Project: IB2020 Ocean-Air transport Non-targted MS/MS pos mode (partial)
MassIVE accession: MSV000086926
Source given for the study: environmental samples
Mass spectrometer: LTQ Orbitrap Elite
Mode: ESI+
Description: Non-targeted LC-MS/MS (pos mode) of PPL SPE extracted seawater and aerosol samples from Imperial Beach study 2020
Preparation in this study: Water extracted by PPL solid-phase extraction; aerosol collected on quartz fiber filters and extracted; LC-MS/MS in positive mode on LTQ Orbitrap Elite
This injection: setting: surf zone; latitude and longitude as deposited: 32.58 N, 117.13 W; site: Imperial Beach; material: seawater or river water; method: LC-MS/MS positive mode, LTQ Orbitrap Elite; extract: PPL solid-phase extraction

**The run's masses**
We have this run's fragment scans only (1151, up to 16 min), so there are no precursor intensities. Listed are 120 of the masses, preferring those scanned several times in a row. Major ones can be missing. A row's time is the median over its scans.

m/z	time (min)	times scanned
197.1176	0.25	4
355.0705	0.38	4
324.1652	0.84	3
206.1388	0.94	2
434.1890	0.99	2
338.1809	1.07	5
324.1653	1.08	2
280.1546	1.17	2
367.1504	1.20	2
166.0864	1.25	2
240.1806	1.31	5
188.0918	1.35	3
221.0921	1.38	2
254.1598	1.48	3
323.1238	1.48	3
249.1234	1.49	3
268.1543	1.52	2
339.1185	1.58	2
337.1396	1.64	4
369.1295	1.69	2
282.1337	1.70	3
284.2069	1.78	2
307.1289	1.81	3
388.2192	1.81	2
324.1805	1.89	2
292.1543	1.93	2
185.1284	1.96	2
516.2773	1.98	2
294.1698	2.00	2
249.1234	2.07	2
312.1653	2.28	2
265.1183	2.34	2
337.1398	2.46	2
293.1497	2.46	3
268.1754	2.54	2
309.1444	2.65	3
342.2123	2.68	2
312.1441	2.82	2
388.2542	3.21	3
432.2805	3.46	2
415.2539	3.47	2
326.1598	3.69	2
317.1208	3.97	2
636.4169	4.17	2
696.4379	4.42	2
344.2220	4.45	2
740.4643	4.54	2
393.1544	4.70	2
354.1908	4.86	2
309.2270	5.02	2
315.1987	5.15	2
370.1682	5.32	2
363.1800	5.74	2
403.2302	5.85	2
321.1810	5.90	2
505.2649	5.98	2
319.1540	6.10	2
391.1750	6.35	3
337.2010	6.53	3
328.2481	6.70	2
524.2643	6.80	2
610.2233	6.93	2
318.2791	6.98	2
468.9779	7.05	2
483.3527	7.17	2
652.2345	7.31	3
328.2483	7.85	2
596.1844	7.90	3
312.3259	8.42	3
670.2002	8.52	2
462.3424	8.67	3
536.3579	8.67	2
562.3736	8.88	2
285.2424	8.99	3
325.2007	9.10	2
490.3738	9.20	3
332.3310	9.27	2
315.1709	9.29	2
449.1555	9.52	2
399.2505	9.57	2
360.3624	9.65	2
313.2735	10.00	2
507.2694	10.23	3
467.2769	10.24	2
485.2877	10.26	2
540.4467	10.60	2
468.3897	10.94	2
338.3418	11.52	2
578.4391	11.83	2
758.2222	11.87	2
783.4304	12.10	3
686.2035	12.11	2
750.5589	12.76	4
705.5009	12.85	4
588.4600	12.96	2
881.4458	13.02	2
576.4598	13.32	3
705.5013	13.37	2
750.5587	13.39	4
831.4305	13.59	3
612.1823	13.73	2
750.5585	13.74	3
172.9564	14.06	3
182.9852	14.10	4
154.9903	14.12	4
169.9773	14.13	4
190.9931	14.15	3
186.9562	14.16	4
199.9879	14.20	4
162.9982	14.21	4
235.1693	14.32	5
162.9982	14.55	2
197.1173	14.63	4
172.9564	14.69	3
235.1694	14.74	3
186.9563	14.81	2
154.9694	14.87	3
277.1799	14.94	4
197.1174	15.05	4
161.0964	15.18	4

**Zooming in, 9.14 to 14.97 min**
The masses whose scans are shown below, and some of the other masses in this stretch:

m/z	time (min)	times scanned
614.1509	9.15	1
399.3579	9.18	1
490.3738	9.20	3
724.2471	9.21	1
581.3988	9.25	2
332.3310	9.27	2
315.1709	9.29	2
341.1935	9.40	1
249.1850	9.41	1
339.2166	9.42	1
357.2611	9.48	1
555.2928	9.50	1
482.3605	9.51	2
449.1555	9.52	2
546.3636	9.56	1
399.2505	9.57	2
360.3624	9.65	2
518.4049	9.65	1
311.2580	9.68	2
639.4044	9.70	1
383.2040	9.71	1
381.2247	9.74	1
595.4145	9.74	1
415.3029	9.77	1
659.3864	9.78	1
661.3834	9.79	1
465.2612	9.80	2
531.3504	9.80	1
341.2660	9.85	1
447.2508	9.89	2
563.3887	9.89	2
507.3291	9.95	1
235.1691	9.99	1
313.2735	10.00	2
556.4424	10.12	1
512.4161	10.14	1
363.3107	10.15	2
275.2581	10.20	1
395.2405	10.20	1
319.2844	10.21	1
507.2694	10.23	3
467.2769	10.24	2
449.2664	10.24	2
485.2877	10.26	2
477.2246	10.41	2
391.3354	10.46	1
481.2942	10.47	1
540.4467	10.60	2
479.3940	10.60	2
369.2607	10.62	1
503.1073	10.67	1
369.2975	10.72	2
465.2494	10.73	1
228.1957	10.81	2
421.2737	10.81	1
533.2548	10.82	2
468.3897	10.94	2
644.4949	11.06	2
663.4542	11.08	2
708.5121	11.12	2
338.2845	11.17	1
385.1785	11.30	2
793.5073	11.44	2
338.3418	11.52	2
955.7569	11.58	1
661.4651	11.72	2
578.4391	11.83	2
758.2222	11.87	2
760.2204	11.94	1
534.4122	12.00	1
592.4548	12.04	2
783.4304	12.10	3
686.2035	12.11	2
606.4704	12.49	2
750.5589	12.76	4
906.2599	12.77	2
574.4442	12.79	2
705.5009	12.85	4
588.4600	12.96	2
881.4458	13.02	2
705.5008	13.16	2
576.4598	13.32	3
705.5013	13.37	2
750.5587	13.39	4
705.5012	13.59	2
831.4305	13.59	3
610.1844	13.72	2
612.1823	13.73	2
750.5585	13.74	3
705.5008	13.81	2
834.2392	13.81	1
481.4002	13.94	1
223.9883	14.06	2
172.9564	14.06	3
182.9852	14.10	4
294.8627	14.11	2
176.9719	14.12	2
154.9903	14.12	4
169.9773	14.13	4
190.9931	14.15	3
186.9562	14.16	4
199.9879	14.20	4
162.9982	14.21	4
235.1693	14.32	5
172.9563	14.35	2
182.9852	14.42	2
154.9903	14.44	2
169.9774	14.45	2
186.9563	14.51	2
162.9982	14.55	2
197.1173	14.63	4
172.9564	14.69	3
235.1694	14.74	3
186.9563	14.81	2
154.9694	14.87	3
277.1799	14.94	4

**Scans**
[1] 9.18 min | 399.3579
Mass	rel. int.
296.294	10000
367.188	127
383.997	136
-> Ion C23H47N2O3+, likely [M+H]+ of C23H46N2O3; structure open. (p = 0.90). Likely class: Carboxylic acids and derivatives. A better scan would help confirm this.
Possible structures for C23H46N2O3 [M+H]+ (probability):
- pendecamaine, CCCCCCCCCCCCCCCC(=O)NCCC[N+](C)(C)CC(=O)[O-] 0.46
- none of these 0.54
Assigned peaks:
- 296.294 C19H38NO+

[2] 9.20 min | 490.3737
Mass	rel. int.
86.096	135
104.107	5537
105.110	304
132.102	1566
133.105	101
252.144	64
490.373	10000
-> Likely LDGCC 16:0, CCCCCCCCCCCCCCCC(=O)OCC(O)COC(OCC[N+](C)(C)C)C(=O)[O-] or a close isomer (C26H51NO7, [M+H]+). (p = 0.84).
Assigned peaks:
- 490.373 precursor
- 132.102 C6H14NO2+
- 104.107 C5H14NO+

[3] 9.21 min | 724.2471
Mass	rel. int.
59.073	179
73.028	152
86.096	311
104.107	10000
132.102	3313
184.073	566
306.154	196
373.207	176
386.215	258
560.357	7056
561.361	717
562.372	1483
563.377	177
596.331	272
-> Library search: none. Formula: undetermined. Fragments with one fitting formula: 132.102 C6H14NO2+, 104.107 C5H14NO+.

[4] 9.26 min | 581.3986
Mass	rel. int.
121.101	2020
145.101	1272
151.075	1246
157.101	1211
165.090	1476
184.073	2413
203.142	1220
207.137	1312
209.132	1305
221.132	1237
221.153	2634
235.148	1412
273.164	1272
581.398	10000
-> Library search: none. Formula: undetermined. Fragments with one fitting formula: 165.090 C10H13O2+, 157.101 C12H13+, 145.101 C11H13+, 121.101 C9H13+.

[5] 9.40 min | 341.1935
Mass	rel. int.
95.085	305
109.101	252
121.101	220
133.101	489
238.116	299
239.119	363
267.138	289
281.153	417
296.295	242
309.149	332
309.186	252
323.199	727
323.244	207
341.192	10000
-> Best ion formula, uncertain: C22H29OS+.

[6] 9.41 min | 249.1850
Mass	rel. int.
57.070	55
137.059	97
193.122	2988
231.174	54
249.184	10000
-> Likely 3',5'-Bis(tert-butyl)-4'-hydroxyacetophenone, CC(=O)c1cc(C(C)(C)C)c(O)c(C(C)(C)C)c1 (C16H24O2, [M+H]+). (p = 0.75).
Possible structures for C16H24O2 [M+H]+ (probability):
- 3',5'-Bis(tert-butyl)-4'-hydroxyacetophenone, CC(=O)c1cc(C(C)(C)C)c(O)c(C(C)(C)C)c1 0.75
- 1-(3,5-ditert-butyl-2-hydroxyphenyl)ethanone, CC(=O)c1cc(C(C)(C)C)cc(C(C)(C)C)c1O 0.03
- 7-tert-butyl-2,2,8-trimethyl-3,4-dihydrochromen-6-ol, Cc1c2c(cc(O)c1C(C)(C)C)CCC(C)(C)O2 0.03
- none of these 0.19
Assigned peaks:
- 249.184 precursor
- 193.122 C12H17O2+ from *c1cc(C(C)=O)cc(C(C)(C)C)c1O

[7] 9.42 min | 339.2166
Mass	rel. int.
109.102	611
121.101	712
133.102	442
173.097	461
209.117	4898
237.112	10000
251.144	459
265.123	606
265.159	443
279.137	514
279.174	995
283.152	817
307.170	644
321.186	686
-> Best ion formula, uncertain: C19H31O5+. (p = 0.61).
Assigned peaks:
- 237.112 C13H17O4+
- 209.117 C12H17O3+
- 121.101 C9H13+
- 109.102 C8H13+

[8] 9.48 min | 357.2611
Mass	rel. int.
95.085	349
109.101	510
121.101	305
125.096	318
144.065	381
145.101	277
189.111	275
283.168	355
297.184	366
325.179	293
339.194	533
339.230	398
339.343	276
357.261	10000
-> Composition C18H38NaO5+; not identified further. Another ion of the same compound would help confirm this.

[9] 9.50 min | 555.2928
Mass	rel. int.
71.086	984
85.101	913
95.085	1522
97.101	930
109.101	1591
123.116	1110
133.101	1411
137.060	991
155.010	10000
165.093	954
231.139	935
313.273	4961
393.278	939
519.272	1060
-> A weak lead: LPI 16:0, C25H49O12P, [M+H-H2O]+. A better scan would help confirm this. (p = 0.51).
Assigned peaks:
- 313.273 C19H37O3+
- 155.010 C3H8O5P+
- 137.060 C8H9O2+
- 133.101 C10H13+
- 123.116 C9H15+
- 109.101 C8H13+
- 97.101 C7H13+
- 95.085 C7H11+
- 85.101 C6H13+
- 71.086 C5H11+

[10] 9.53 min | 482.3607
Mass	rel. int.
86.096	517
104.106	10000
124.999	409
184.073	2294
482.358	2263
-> Probably LPC O-16:0, C24H52NO6P, as [M+H]+. (p = 0.84).
Assigned peaks:
- 482.358 precursor
- 184.073 C5H15NO4P+
- 124.999 C2H6O4P+
- 104.106 C5H14NO+
- 86.096 C5H12N+

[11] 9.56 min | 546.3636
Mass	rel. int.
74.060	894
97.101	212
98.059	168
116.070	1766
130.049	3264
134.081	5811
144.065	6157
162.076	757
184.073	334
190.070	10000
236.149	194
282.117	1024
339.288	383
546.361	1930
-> Best ion formula, uncertain: C28H52NO9+. (p = 0.51).
Assigned peaks:
- 546.361 precursor
- 282.117 C10H20NO8+
- 190.070 C7H12NO5+
- 162.076 C6H12NO4+
- 144.065 C6H10NO3+
- 134.081 C5H12NO3+
- 130.049 C5H8NO3+
- 116.070 C5H10NO2+
- 74.060 C3H8NO+

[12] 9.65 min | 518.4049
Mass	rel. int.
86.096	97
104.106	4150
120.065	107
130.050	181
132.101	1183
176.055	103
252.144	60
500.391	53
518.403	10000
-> Tentatively LDGCC 18:0, CCCCCCCCCCCCCCCCCC(=O)OCC(O)COC(OCC[N+](C)(C)C)C(=O)[O-] or a related isomer (C28H55NO7, [M+H]+). (p = 0.61).
Assigned peaks:
- 518.403 precursor
- 132.101 C6H14NO2+
- 130.050 C5H8NO3+
- 104.106 C5H14NO+

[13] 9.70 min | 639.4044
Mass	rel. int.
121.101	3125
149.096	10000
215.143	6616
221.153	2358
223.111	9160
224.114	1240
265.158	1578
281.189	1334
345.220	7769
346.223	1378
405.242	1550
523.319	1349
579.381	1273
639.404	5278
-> Best ion formula, uncertain: C42H55O5+. (p = 0.63).
Assigned peaks:
- 639.404 precursor
- 579.381 C40H51O3+
- 523.319 C36H43O3+
- 405.242 C27H33O3+
- 345.220 C25H29O+
- 281.189 C20H25O+
- 265.158 C19H21O+
- 223.111 C16H15O+
- 221.153 C14H21O2+
- 215.143 C15H19O+
- 149.096 C10H13O+
- 121.101 C9H13+

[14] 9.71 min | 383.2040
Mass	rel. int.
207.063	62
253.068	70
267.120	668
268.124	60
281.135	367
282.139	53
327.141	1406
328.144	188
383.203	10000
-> Likely Tributyl citrate, CCCCOC(=O)CC(O)(CC(=O)OCCCC)C(=O)OCCCC (C18H32O7, [M+Na]+). (p = 0.86). Likely class: Carboxylic acids and derivatives.
Possible structures for C18H32O7 [M+Na]+ (probability):
- Tributyl citrate, CCCCOC(=O)CC(O)(CC(=O)OCCCC)C(=O)OCCCC 0.86
- tris(2-methylpropyl) 2-hydroxypropane-1,2,3-tricarboxylate, CC(C)COC(=O)CC(O)(CC(=O)OCC(C)C)C(=O)OCC(C)C 0.06
- none of these 0.08
Assigned peaks:
- 383.203 precursor
- 327.141 C14H24NaO7+
- 281.135 C13H22NaO5+
- 267.120 C12H20NaO5+
- 253.068 C10H14NaO6+
- 207.063 C9H12NaO4+

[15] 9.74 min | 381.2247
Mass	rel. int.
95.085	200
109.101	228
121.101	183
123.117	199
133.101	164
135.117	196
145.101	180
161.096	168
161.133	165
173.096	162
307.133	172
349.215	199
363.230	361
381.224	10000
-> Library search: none. Formula: undetermined. Fragments with one fitting formula: 145.101 C11H13+, 133.101 C10H13+, 123.117 C9H15+, 121.101 C9H13+, 109.101 C8H13+, 95.085 C7H11+.

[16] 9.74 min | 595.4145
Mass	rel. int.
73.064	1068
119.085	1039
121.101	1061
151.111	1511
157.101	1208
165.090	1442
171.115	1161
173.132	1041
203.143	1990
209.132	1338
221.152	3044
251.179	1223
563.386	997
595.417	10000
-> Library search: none. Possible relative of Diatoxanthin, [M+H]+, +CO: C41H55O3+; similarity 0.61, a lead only. Formula: undetermined. Precursor loses CH4O to 563.386. Fragments with one fitting formula: 173.132 C13H17+, 157.101 C12H13+, 151.111 C10H15O+, 121.101 C9H13+, 119.085 C9H11+, 73.064 C4H9O+.

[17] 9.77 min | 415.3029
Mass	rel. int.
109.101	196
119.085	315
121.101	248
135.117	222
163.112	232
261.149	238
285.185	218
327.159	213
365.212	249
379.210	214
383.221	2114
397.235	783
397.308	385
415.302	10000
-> Composition C21H44NaO6+; not identified further. Another ion of the same compound would help confirm this.

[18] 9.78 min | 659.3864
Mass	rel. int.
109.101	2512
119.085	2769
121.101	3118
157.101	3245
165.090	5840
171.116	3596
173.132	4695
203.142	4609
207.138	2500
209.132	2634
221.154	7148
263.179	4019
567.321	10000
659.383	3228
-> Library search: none. Ranked ion formulas (unconfirmed): C41H56O5P+ 0.23; C31H55N4O11+ 0.20. Fragments with one fitting formula: 173.132 C13H17+, 171.116 C13H15+, 165.090 C10H13O2+, 157.101 C12H13+, 121.101 C9H13+, 119.085 C9H11+, 109.101 C8H13+.

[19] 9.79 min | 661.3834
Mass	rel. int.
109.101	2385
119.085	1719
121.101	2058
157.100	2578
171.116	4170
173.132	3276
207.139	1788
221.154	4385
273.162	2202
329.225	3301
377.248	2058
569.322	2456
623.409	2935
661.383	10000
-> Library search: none. Formula: undetermined. Fragments with one fitting formula: 173.132 C13H17+, 171.116 C13H15+, 157.100 C12H13+, 121.101 C9H13+, 109.101 C8H13+.

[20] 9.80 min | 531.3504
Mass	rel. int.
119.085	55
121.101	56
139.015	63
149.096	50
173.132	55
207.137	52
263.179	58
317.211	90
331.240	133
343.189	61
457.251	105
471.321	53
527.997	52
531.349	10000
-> Best ion formula, uncertain: C26H52NaO9+. Another ion of the same compound would help confirm this.

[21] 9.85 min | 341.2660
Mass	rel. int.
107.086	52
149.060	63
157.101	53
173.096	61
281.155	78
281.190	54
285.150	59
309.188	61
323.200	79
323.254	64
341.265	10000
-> Composition C18H38NaO4+; not identified further. Another ion of the same compound would help confirm this.

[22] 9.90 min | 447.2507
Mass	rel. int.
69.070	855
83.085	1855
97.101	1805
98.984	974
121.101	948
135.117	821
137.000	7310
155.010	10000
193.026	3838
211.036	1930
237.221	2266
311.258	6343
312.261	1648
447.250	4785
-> Best ion formula, uncertain: C22H40O7P+. A better scan would help confirm this. (p = 0.76).
Assigned peaks:
- 447.250 precursor
- 311.258 C19H35O3+
- 237.221 C16H29O+
- 211.036 C6H12O6P+
- 193.026 C6H10O5P+
- 155.010 C3H8O5P+
- 137.000 C3H6O4P+
- 135.117 C10H15+
- 121.101 C9H13+
- 98.984 H4O4P+
- 97.101 C7H13+
- 83.085 C6H11+
- 69.070 C5H9+

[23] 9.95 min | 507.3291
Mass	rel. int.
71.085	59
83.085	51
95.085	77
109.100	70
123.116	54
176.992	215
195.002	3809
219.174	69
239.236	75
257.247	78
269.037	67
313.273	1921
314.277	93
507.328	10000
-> Composition C27H48NaO7+; not identified further. Another ion of the same compound would help confirm this.

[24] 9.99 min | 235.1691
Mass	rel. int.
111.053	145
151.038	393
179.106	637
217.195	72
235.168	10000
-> Ion C15H23O2+, likely [M+H]+ of C15H22O2; structure open. (p = 0.74).
Assigned peaks:
- 235.168 precursor
- 179.106 C11H15O2+

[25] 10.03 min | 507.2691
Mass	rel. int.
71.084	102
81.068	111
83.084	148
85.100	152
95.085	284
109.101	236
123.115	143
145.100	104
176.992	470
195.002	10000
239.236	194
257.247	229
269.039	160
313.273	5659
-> Probably LPG 16:0, C22H45O9P, as [M+Na]+. (p = 0.89).
Assigned peaks:
- 313.273 C19H37O3+
- 195.002 C3H9NaO6P+
- 176.992 C3H7NaO5P+

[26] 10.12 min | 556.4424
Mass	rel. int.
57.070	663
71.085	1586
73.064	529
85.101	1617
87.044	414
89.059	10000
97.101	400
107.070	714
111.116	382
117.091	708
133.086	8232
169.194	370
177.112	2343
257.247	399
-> Tentatively Octaethylene glycol monododecyl ether, CCCCCCCCCCCCOCCOCCOCCOCCOCCOCCOCCOCCO or a related isomer (C28H58O9, [M+NH4]+). (p = 0.57). Likely class: Organooxygen compounds.
Assigned peaks:
- 177.112 C8H17O4+
- 133.086 C6H13O3+
- 117.091 C6H13O2+
- 107.070 C4H11O3+
- 89.059 C4H9O2+
- 87.044 C4H7O2+
- 85.101 C6H13+
- 73.064 C4H9O+
- 71.085 C5H11+
- 57.070 C4H9+

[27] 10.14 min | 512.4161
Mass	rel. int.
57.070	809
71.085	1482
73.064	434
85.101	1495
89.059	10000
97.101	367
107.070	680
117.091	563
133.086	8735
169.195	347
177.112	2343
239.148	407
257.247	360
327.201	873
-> Tentatively Dodecylheptaglycol, CCCCCCCCCCCCOCCOCCOCCOCCOCCOCCOCCO or a related isomer (C26H54O8, [M+NH4]+). (p = 0.69). Likely class: Organooxygen compounds.
Assigned peaks:
- 327.201 C14H31O8+
- 239.148 C10H23O6+
- 177.112 C8H17O4+
- 133.086 C6H13O3+
- 117.091 C6H13O2+
- 107.070 C4H11O3+
- 89.059 C4H9O2+
- 85.101 C6H13+
- 73.064 C4H9O+
- 71.085 C5H11+
- 57.070 C4H9+

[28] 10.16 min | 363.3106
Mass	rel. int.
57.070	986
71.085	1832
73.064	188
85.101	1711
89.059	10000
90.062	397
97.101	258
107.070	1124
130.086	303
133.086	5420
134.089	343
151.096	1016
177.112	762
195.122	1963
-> Tentatively 3,6,9,12-Tetraoxatetracosan-1-ol, CCCCCCCCCCCCOCCOCCOCCOCCO or a related isomer (C20H42O5, [M+H]+). (p = 0.56). Likely class: Organooxygen compounds.
Assigned peaks:
- 195.122 C8H19O5+
- 151.096 C6H15O4+
- 107.070 C4H11O3+
- 85.101 C6H13+
- 71.085 C5H11+
- 57.070 C4H9+

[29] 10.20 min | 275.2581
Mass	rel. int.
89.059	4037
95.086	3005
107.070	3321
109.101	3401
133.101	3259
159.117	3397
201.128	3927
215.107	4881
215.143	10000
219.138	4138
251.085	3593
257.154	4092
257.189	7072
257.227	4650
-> Composition C16H35O3+; not identified further. A better scan would help confirm this.

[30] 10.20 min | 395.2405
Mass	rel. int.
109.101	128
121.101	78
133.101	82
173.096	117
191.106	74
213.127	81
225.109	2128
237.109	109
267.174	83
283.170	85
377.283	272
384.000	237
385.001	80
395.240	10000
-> Ion C20H36NaO6+, likely [M+Na]+ of C20H36O6; structure open. (p = 0.85).
Assigned peaks:
- 395.240 precursor
- 237.109 C11H18NaO4+
- 225.109 C10H18NaO4+
- 173.096 C12H13O+
- 109.101 C8H13+

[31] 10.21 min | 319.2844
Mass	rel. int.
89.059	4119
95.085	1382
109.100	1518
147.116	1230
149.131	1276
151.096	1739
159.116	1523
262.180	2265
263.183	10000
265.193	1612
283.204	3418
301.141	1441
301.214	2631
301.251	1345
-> Composition C18H39O4+; not identified further. A better scan would help confirm this.

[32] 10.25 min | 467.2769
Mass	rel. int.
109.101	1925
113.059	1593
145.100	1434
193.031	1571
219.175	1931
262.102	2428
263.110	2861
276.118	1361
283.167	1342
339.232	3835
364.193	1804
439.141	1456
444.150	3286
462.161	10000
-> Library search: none. Formula: undetermined. Fragments with one fitting formula: 109.101 C8H13+.

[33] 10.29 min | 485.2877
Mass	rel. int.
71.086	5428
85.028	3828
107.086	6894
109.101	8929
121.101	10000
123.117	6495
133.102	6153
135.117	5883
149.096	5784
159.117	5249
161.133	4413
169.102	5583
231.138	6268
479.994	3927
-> This mass peaks at the same time as that of scan 25, and the two masses fit one molecule, C22H45O9P, as [M+Na]+ there and [M+H]+ here. Probably LPG 16:0, C22H45O9P, as [M+H]+. Another ion of the same compound would help confirm this. (p = 0.86).
Assigned peaks:
- 231.138 C15H19O2+
- 169.102 C13H13+
- 161.133 C12H17+
- 159.117 C12H15+
- 149.096 C10H13O+
- 135.117 C10H15+
- 133.102 C10H13+
- 123.117 C9H15+
- 121.101 C9H13+
- 109.101 C8H13+
- 107.086 C8H11+
- 85.028 C4H5O2+
- 71.086 C5H11+

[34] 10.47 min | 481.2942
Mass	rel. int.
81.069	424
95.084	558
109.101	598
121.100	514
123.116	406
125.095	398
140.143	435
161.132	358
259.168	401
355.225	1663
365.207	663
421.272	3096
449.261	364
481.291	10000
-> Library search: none. Ranked ion formulas (unconfirmed): C22H45N2O7S+ 0.09. Precursor loses C2H4O2 to 421.272. Fragments with one fitting formula: 161.132 C12H17+, 140.143 C9H18N+, 109.101 C8H13+, 81.069 C6H9+.

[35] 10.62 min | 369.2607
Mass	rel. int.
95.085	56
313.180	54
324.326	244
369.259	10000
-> Composition C19H38NaO5+; not identified further. Another ion of the same compound would help confirm this.

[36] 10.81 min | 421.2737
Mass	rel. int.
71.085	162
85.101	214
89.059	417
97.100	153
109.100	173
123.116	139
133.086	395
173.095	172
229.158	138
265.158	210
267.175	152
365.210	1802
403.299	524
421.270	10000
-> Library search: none. Formula: undetermined. Precursor loses C4H8 to 365.210. Fragments with one fitting formula: 133.086 C6H13O3+, 123.116 C9H15+, 109.100 C8H13+, 97.100 C7H13+, 89.059 C4H9O2+, 85.101 C6H13+, 71.085 C5H11+.

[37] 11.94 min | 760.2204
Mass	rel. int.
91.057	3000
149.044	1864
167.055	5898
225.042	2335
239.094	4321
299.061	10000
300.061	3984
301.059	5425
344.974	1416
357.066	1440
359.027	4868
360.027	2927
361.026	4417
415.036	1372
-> Likely siloxane background ion. (p = 0.95)

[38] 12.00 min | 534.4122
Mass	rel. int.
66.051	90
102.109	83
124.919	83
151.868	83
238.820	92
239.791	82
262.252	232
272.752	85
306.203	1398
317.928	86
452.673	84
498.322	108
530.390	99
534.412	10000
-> Ion C30H57NNaO5+, likely [M+Na]+ of C30H57NO5; structure open. A better scan would help confirm this. (p = 0.86).
Possible structures for C30H57NO5 [M+Na]+ (probability):
- 2-(8-tridecanoyloxypentadecanoylamino)acetic acid, CCCCCCCCCCCCC(=O)OC(CCCCCCC)CCCCCCC(=O)NCC(=O)O 0.17
- CC(C)CCCCCCCCCC(=O)OC(CCCCCCCCCC(C)C)CC(=O)NCC(=O)O (in silico) 0.04
- 5-dodecoxy-5-oxo-2-(tridecanoylamino)pentanoic acid, CCCCCCCCCCCCOC(=O)CCC(NC(=O)CCCCCCCCCCCC)C(=O)O 0.03
- none of these 0.76
Assigned peaks:
- 534.412 precursor
- 306.203 C16H29NNaO3+
- 262.252 C18H32N+

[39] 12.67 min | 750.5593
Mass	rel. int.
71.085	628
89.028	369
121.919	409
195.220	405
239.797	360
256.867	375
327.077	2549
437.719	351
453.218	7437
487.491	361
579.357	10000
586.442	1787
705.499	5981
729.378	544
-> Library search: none. Formula: undetermined. Precursor loses C2H7N to 705.499. Fragments with one fitting formula: 71.085 C5H11+.

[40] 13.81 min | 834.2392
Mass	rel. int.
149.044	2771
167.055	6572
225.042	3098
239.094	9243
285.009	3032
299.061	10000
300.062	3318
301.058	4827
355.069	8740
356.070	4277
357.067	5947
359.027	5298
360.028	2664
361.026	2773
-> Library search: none. Formula: undetermined. Fragments with one fitting formula: 149.044 C5H9O5+.

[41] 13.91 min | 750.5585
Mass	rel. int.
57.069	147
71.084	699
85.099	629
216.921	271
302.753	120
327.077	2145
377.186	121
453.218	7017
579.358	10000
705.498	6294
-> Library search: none. Ranked ion formulas (unconfirmed): C47H77NO4P+ 0.22. Precursor loses C2H7N to 705.498.

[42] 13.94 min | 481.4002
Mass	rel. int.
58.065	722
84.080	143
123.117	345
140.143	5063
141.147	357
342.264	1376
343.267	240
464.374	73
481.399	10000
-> Ion C28H53N2O4+, likely [M+H]+ of C28H52N2O4; structure open. (p = 0.99). Likely class: Fatty Acyls.
Assigned peaks:
- 481.399 precursor
- 342.264 C19H36NO4+
- 140.143 C9H18N+
- 123.117 C9H15+
- 58.065 C3H8N+

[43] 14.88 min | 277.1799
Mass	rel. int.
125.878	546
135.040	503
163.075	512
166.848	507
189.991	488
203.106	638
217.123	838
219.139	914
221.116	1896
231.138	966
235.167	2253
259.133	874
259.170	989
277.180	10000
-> Composition C17H25O3+; not identified further. A better scan would help confirm this.

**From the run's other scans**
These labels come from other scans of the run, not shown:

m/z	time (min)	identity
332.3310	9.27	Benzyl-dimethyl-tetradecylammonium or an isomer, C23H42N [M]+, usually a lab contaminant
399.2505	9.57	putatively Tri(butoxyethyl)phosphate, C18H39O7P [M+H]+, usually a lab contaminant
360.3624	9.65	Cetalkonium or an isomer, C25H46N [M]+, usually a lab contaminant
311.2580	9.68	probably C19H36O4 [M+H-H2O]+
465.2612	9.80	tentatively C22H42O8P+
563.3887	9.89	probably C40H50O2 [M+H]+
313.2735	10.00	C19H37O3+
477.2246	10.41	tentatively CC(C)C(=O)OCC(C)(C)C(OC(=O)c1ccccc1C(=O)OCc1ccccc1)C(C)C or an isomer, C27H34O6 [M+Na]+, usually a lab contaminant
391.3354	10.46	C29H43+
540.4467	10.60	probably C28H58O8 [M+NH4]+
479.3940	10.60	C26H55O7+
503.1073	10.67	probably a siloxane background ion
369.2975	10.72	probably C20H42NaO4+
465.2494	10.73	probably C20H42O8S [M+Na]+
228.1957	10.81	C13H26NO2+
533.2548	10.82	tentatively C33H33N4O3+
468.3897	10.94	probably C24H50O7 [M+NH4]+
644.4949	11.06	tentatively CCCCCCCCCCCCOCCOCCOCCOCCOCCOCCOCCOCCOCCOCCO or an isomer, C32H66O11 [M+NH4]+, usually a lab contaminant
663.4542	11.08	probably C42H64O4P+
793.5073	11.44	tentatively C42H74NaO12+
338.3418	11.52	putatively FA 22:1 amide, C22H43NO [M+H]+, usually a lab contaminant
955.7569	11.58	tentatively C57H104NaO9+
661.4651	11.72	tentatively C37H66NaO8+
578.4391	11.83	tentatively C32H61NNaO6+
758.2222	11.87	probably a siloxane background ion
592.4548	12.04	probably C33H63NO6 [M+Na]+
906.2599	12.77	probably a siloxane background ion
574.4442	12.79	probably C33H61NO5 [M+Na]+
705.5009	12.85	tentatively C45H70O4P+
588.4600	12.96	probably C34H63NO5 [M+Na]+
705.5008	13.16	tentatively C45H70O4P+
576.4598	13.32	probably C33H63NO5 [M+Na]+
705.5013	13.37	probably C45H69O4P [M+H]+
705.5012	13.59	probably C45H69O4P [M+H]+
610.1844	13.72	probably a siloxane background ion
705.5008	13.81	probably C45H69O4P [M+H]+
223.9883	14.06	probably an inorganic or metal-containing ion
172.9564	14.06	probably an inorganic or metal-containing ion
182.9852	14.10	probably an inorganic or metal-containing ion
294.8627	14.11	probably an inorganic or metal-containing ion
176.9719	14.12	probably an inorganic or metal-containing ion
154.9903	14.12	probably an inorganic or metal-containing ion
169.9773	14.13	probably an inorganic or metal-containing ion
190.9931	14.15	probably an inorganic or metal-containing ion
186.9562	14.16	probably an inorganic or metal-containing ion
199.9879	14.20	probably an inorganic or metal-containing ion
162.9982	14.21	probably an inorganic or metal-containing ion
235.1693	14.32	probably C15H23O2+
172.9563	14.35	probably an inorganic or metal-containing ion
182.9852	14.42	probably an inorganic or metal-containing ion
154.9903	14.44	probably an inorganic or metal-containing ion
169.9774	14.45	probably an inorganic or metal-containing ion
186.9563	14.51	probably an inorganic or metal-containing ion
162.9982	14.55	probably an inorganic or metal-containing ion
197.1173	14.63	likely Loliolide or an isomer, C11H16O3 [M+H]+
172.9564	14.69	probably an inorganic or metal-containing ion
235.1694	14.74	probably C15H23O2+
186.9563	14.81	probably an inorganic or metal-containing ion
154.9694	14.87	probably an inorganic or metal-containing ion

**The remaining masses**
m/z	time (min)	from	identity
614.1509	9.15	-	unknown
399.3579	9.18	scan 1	probably C23H46N2O3 [M+H]+
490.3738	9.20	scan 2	likely LDGCC 16:0 or an isomer, C26H51NO7 [M+H]+
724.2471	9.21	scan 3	unknown
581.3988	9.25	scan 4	unknown
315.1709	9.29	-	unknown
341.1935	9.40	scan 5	tentatively C22H29OS+
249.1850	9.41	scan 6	likely 3',5'-Bis(tert-butyl)-4'-hydroxyacetophenone, C16H24O2 [M+H]+, usually a lab contaminant
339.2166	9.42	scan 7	tentatively C19H31O5+
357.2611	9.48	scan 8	probably C18H38NaO5+
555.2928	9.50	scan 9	tentatively LPI 16:0, C25H49O12P [M+H-H2O]+
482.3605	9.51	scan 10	likely LPC O-16:0, C24H52NO6P [M+H]+
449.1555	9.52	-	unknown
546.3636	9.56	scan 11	tentatively C28H52NO9+
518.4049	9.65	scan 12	tentatively LDGCC 18:0 or an isomer, C28H55NO7 [M+H]+
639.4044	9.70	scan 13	tentatively C42H55O5+
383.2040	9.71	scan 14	likely Tributyl citrate, C18H32O7 [M+Na]+, usually a lab contaminant
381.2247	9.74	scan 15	unknown
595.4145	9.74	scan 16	unknown
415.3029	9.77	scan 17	probably C21H44NaO6+
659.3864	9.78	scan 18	unknown
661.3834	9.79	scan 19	unknown
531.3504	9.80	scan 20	tentatively C26H52NaO9+
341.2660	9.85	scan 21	probably C18H38NaO4+
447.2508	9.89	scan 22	tentatively C22H40O7P+
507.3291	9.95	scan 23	probably C27H48NaO7+
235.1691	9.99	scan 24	probably C15H22O2 [M+H]+
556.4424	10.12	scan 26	tentatively Octaethylene glycol monododecyl ether or an isomer, C28H58O9 [M+NH4]+, usually a lab contaminant
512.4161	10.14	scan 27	tentatively Dodecylheptaglycol or an isomer, C26H54O8 [M+NH4]+, usually a lab contaminant
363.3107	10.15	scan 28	tentatively 3,6,9,12-Tetraoxatetracosan-1-ol or an isomer, C20H42O5 [M+H]+, usually a lab contaminant
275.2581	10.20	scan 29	probably C16H35O3+
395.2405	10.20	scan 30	probably C20H36O6 [M+Na]+
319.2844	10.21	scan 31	probably C18H39O4+
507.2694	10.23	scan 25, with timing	probably [M+Na]+ of the molecule that gives 485.2877 (likely LPG 16:0)
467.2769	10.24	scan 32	unknown
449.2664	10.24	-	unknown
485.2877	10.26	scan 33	likely LPG 16:0, C22H45O9P [M+H]+
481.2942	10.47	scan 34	unknown
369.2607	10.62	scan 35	probably C19H38NaO5+
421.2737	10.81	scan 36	unknown
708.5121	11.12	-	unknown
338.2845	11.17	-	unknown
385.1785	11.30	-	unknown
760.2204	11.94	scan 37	probably a siloxane background ion
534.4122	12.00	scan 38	probably C30H57NO5 [M+Na]+
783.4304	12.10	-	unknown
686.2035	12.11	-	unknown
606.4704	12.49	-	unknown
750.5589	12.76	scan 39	unknown
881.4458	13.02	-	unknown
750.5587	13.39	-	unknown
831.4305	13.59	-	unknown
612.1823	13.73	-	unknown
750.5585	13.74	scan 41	unknown
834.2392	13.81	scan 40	unknown
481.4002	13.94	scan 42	probably C28H52N2O4 [M+H]+
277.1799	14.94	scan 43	probably C17H25O3+

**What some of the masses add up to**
- At 10.26 min, 2 masses probably come from one molecule, likely LPG 16:0 (C22H45O9P): 485.2877 [M+H]+ and 507.2694 [M+Na]+.